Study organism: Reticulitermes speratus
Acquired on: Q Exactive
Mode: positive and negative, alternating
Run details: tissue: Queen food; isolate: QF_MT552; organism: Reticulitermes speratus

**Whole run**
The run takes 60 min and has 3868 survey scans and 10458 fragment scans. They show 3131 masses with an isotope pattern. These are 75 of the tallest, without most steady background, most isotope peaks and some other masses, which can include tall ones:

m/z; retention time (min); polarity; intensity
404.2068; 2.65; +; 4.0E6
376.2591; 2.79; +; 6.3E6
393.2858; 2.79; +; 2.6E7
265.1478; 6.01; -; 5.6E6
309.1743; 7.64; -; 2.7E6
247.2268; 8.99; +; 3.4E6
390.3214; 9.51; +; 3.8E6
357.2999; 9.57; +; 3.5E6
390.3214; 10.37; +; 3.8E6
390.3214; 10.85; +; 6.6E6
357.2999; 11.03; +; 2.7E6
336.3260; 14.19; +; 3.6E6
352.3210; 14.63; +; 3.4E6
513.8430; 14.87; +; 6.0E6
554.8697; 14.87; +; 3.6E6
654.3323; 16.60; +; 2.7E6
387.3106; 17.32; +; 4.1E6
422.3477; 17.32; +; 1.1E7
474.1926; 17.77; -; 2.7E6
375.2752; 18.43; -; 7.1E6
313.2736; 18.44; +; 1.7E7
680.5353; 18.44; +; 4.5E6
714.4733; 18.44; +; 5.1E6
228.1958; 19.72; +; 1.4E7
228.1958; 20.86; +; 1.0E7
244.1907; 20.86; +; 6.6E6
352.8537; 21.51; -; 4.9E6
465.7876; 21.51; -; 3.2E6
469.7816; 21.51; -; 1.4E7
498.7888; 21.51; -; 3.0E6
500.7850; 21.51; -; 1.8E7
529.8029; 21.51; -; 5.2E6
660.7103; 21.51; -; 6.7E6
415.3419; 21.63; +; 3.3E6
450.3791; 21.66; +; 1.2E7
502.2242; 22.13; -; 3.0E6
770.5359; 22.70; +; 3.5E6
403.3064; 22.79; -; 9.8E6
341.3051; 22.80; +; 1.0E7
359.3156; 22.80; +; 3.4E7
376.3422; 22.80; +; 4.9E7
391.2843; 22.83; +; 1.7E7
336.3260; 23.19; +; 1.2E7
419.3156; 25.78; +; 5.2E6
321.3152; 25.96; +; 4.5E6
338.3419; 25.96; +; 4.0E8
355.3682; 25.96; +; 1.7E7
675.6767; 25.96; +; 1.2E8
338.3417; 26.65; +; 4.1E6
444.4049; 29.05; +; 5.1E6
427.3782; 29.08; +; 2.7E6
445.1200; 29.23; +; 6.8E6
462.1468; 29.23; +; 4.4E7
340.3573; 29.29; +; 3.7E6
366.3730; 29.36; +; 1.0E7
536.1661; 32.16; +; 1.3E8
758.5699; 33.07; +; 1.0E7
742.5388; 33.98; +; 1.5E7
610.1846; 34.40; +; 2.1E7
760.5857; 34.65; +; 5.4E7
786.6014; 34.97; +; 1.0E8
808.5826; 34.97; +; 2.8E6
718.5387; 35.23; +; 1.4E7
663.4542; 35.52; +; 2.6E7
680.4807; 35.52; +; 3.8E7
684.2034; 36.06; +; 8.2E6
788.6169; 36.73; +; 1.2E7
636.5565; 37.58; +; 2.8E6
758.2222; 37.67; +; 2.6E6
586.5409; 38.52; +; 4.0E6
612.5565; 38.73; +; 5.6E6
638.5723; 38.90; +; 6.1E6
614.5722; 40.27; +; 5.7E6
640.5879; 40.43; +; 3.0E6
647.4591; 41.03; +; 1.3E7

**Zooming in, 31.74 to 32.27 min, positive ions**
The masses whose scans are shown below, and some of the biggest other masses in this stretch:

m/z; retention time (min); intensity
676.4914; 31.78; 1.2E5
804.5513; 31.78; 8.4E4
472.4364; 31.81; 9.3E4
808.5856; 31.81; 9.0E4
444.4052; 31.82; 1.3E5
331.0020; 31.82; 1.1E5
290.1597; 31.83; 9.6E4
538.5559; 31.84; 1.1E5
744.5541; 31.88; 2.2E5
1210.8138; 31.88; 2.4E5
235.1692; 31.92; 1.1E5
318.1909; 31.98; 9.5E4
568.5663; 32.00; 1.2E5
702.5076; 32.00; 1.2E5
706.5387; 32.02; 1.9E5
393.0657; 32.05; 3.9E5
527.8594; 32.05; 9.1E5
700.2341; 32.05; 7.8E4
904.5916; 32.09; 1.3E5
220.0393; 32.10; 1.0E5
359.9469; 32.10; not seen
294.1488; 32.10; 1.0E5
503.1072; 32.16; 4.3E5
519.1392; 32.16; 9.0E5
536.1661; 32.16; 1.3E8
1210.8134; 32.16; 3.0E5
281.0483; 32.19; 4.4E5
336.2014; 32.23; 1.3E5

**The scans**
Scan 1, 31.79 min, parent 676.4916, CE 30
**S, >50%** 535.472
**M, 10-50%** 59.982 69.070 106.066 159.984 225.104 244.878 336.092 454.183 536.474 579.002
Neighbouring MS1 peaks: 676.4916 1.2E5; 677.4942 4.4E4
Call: phosphatidylethanolamine; PE 31:1; C36H70NO8P; [M+H]+. Sum composition; the individual chains are not resolved.
Fragment ions: m/z 535.472 C34H63O4+; m/z 106.066 C7H8N+; m/z 69.070 C5H9+

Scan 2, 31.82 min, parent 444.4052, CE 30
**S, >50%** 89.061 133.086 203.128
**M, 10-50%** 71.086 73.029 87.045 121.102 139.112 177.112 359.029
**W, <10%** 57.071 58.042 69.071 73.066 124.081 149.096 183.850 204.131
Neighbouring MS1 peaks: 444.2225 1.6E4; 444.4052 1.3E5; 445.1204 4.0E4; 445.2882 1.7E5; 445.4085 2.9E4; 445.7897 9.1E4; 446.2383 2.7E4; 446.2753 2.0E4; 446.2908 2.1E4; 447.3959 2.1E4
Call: Ion C26H54NO4+, likely [M+NH4]+ of C26H50O4; structure open.
Possible structures for C26H50O4 [M+NH4]+ (probability): Dioctyl sebacate, CCCCCCCCOC(=O)CCCCCCCCC(=O)OCCCCCCCC (0.25); bis (2ethylhexyl) sebacate, CCCCC(CC)COC(=O)CCCCCCCCC(=O)OCC(CC)CCCC (0.11); bis(6-methylheptyl) decanedioate, CC(C)CCCCCOC(=O)CCCCCCCCC(=O)OCCCCCC(C)C (0.07); not listed (0.57)
Fragment ions: m/z 203.128 C10H19O4+; m/z 149.096 C10H13O+; m/z 139.112 C9H15O+; m/z 121.102 C9H13+; m/z 87.045 C4H7O2+; m/z 73.066 C4H9O+; m/z 73.029 C3H5O2+; m/z 71.086 C5H11+; m/z 69.071 C5H9+; m/z 57.071 C4H9+

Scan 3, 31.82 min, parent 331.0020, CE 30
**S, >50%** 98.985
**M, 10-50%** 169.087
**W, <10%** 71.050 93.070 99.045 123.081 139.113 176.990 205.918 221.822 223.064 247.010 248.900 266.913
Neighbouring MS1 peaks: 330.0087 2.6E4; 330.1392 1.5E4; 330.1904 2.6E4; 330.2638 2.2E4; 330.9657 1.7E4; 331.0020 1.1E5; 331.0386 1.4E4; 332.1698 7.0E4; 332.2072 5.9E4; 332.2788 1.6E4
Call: Not annotated.

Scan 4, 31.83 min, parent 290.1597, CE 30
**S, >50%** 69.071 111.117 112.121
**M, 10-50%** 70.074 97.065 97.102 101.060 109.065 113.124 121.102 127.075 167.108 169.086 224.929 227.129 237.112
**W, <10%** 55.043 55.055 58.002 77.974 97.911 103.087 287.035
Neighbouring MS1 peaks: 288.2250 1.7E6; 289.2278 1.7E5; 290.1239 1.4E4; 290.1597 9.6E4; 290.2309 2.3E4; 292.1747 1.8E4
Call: Best ion formula, uncertain: C13H24NO6+.
Fragment ions: m/z 227.129 C12H19O4+ (CH5NO2 lost); m/z 169.086 C9H13O3+; m/z 167.108 C10H15O2+; m/z 127.075 C7H11O2+; m/z 121.102 C9H13+; m/z 111.117 C8H15+; m/z 109.065 C7H9O+; m/z 101.060 C5H9O2+; m/z 97.102 C7H13+; m/z 97.065 C6H9O+; m/z 69.071 C5H9+; m/z 55.055 C4H7+

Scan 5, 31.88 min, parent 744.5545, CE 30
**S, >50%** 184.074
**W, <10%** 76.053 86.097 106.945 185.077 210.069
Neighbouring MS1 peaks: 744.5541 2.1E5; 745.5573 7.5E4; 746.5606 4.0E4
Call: The ion is C41H79NO8P+. Class: Glycerophospholipids.
Fragment ions: m/z 184.074 C5H15NO4P+; m/z 86.097 C5H12N+

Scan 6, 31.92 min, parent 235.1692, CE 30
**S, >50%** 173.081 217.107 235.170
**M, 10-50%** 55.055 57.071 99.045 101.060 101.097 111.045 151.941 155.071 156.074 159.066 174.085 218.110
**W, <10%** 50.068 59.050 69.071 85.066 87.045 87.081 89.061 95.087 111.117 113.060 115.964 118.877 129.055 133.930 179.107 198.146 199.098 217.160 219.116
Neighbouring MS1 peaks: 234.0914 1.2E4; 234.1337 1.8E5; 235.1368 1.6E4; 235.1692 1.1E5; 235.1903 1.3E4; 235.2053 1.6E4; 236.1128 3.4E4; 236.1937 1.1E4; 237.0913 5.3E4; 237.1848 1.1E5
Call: Best ion formula, uncertain: C15H23O2+. The call may need more than this one scan. Much of the strong signal is not assigned to this ion.

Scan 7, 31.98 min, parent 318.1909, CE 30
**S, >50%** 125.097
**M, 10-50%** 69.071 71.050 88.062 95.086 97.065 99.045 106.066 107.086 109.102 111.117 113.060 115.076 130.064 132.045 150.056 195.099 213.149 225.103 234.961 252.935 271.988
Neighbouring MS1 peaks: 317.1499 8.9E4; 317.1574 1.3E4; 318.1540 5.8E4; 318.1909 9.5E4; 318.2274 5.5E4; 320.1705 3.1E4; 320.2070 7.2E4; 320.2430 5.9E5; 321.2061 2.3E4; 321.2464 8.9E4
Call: Best ion formula, uncertain: C15H28NO6+. The spectrum may be mixed.
Fragment ions: m/z 213.149 C12H21O3+; m/z 150.056 C8H8NO2+; m/z 125.097 C8H13O+; m/z 115.076 C6H11O2+; m/z 113.060 C6H9O2+; m/z 111.117 C8H15+; m/z 109.102 C8H13+; m/z 107.086 C8H11+; m/z 99.045 C5H7O2+; m/z 97.065 C6H9O+; m/z 95.086 C7H11+; m/z 71.050 C4H7O+; m/z 69.071 C5H9+

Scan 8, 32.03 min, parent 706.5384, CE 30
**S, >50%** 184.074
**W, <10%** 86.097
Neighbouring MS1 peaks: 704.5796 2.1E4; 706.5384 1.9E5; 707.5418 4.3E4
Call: Lipid: PC 30:0 (C38H76NO8P, [M+H]+).
Fragment ions: m/z 184.074 C5H15NO4P+; m/z 86.097 C5H12N+

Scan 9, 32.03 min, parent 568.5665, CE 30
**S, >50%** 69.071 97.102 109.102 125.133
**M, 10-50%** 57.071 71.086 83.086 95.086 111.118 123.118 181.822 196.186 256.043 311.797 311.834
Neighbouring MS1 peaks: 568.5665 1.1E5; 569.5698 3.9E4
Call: The ion is C36H74NO3+.
Possible structures for C36H70O3 [M+NH4]+ (probability): 18-[(Z,12R)-12-hydroxyoctadec-9-enoxy]octadec-9-en-7-ol, CCCCCCC(O)CC=CCCCCCCCCOCCCCCCCCC=CCC(O)CCCCCC (0.06); 8-(3-octyloxiran-2-yl)octyl octadecanoate, CCCCCCCCCCCCCCCCCC(=O)OCCCCCCCCC1OC1CCCCCCCC (0.05); [(Z)-octadec-9-enyl] 12-hydroxyoctadecanoate, CCCCCCCCC=CCCCCCCCCOC(=O)CCCCCCCCCCC(O)CCCCCC (0.05); CC(CCC(C(=O)OC(=O)C(CCC(C)CC(C)(C)C)C(C)CC(C)(C)C)C(C)CC(C)(C)C)CC(C)(C)C (in silico) (0.03); not listed (0.81)
Fragment ions: m/z 125.133 C9H17+; m/z 123.118 C9H15+; m/z 111.118 C8H15+; m/z 109.102 C8H13+; m/z 97.102 C7H13+; m/z 95.086 C7H11+; m/z 83.086 C6H11+; m/z 71.086 C5H11+; m/z 69.071 C5H9+; m/z 57.071 C4H9+

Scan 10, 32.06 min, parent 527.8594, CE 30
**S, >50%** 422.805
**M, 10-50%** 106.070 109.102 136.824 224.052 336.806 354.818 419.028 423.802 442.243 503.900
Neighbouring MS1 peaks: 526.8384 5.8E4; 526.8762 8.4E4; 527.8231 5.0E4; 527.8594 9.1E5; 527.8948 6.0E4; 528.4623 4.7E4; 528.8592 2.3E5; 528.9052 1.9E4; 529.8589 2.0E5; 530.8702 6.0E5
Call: Likely inorganic or metal-containing ion.

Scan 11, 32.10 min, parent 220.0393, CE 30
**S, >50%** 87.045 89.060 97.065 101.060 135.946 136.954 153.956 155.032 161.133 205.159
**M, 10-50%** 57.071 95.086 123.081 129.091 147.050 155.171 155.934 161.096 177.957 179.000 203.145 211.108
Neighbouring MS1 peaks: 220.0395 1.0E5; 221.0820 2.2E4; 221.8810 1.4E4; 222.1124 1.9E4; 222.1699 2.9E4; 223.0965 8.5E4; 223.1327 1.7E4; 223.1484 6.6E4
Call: Likely iron adduct ion: FeC7H16O4+. This scan alone may not settle the call.

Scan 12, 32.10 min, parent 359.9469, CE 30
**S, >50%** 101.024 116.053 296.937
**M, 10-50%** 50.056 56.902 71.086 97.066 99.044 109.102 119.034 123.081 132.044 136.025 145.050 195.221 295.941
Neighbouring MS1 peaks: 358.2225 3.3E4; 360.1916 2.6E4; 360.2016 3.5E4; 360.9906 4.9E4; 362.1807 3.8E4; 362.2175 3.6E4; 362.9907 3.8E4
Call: Unassigned.

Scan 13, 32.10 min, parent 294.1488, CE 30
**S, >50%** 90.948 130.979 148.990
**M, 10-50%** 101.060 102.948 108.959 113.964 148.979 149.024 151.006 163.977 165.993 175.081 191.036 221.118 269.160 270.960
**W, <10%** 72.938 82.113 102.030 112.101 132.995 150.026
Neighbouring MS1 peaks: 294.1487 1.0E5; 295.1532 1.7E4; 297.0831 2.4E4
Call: Likely iron adduct ion: FeC12H30O4+.

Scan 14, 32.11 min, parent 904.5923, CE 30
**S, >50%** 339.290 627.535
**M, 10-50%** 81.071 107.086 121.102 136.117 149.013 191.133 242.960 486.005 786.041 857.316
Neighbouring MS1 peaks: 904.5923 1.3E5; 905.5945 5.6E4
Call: Formula only (level 4): ion C47H87NO13P+; adduct uncertain.
Fragment ions: m/z 627.535 C41H71O4+; m/z 339.290 C21H39O3+; m/z 121.102 C9H13+; m/z 107.086 C8H11+; m/z 81.071 C6H9+

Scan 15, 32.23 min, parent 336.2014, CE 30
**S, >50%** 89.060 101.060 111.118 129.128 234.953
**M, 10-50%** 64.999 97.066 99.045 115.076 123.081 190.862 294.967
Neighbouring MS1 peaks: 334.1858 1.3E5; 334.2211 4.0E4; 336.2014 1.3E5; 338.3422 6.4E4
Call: Best ion formula, uncertain: C15H30NO7+. The call may need more than this one scan.
Fragment ions: m/z 129.128 C8H17O+; m/z 123.081 C8H11O+; m/z 115.076 C6H11O2+; m/z 111.118 C8H15+; m/z 101.060 C5H9O2+; m/z 99.045 C5H7O2+; m/z 97.066 C6H9O+; m/z 89.060 C4H9O2+

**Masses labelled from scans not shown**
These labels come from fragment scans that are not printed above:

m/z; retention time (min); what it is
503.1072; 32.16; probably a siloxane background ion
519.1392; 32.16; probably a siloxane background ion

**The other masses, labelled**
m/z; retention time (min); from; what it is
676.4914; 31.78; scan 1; PE 31:1, C36H70NO8P [M+H]+
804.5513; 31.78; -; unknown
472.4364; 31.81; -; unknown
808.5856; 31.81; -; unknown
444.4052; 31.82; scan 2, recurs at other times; probably C26H50O4 [M+NH4]+ (perhaps background, or a peak's tail)
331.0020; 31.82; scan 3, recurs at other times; unknown (perhaps background, or a peak's tail)
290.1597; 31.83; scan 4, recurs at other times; tentatively C13H24NO6+ (perhaps background, or a peak's tail)
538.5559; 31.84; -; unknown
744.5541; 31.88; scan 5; C41H79NO8P+
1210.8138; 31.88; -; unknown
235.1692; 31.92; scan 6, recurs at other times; tentatively C15H23O2+ (the spectrum may be mixed) (perhaps background, or a peak's tail)
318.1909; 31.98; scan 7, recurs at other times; tentatively C15H28NO6+ (the spectrum may be mixed) (perhaps background, or a peak's tail)
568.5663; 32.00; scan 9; C36H74NO3+
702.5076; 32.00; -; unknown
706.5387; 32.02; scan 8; PC 30:0, C38H76NO8P [M+H]+
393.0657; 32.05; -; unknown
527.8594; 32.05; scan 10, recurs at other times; probably an inorganic or metal-containing ion (perhaps background, or a peak's tail)
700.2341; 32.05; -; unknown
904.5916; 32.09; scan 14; C47H87NO13P+
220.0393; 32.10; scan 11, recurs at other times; probably an iron adduct ion (perhaps background, or a peak's tail)
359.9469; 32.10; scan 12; unknown
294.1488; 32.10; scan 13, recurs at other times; probably an iron adduct ion (perhaps background, or a peak's tail)
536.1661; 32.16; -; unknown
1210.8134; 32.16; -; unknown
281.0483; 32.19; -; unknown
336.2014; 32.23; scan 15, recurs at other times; tentatively C15H30NO7+ (perhaps background, or a peak's tail)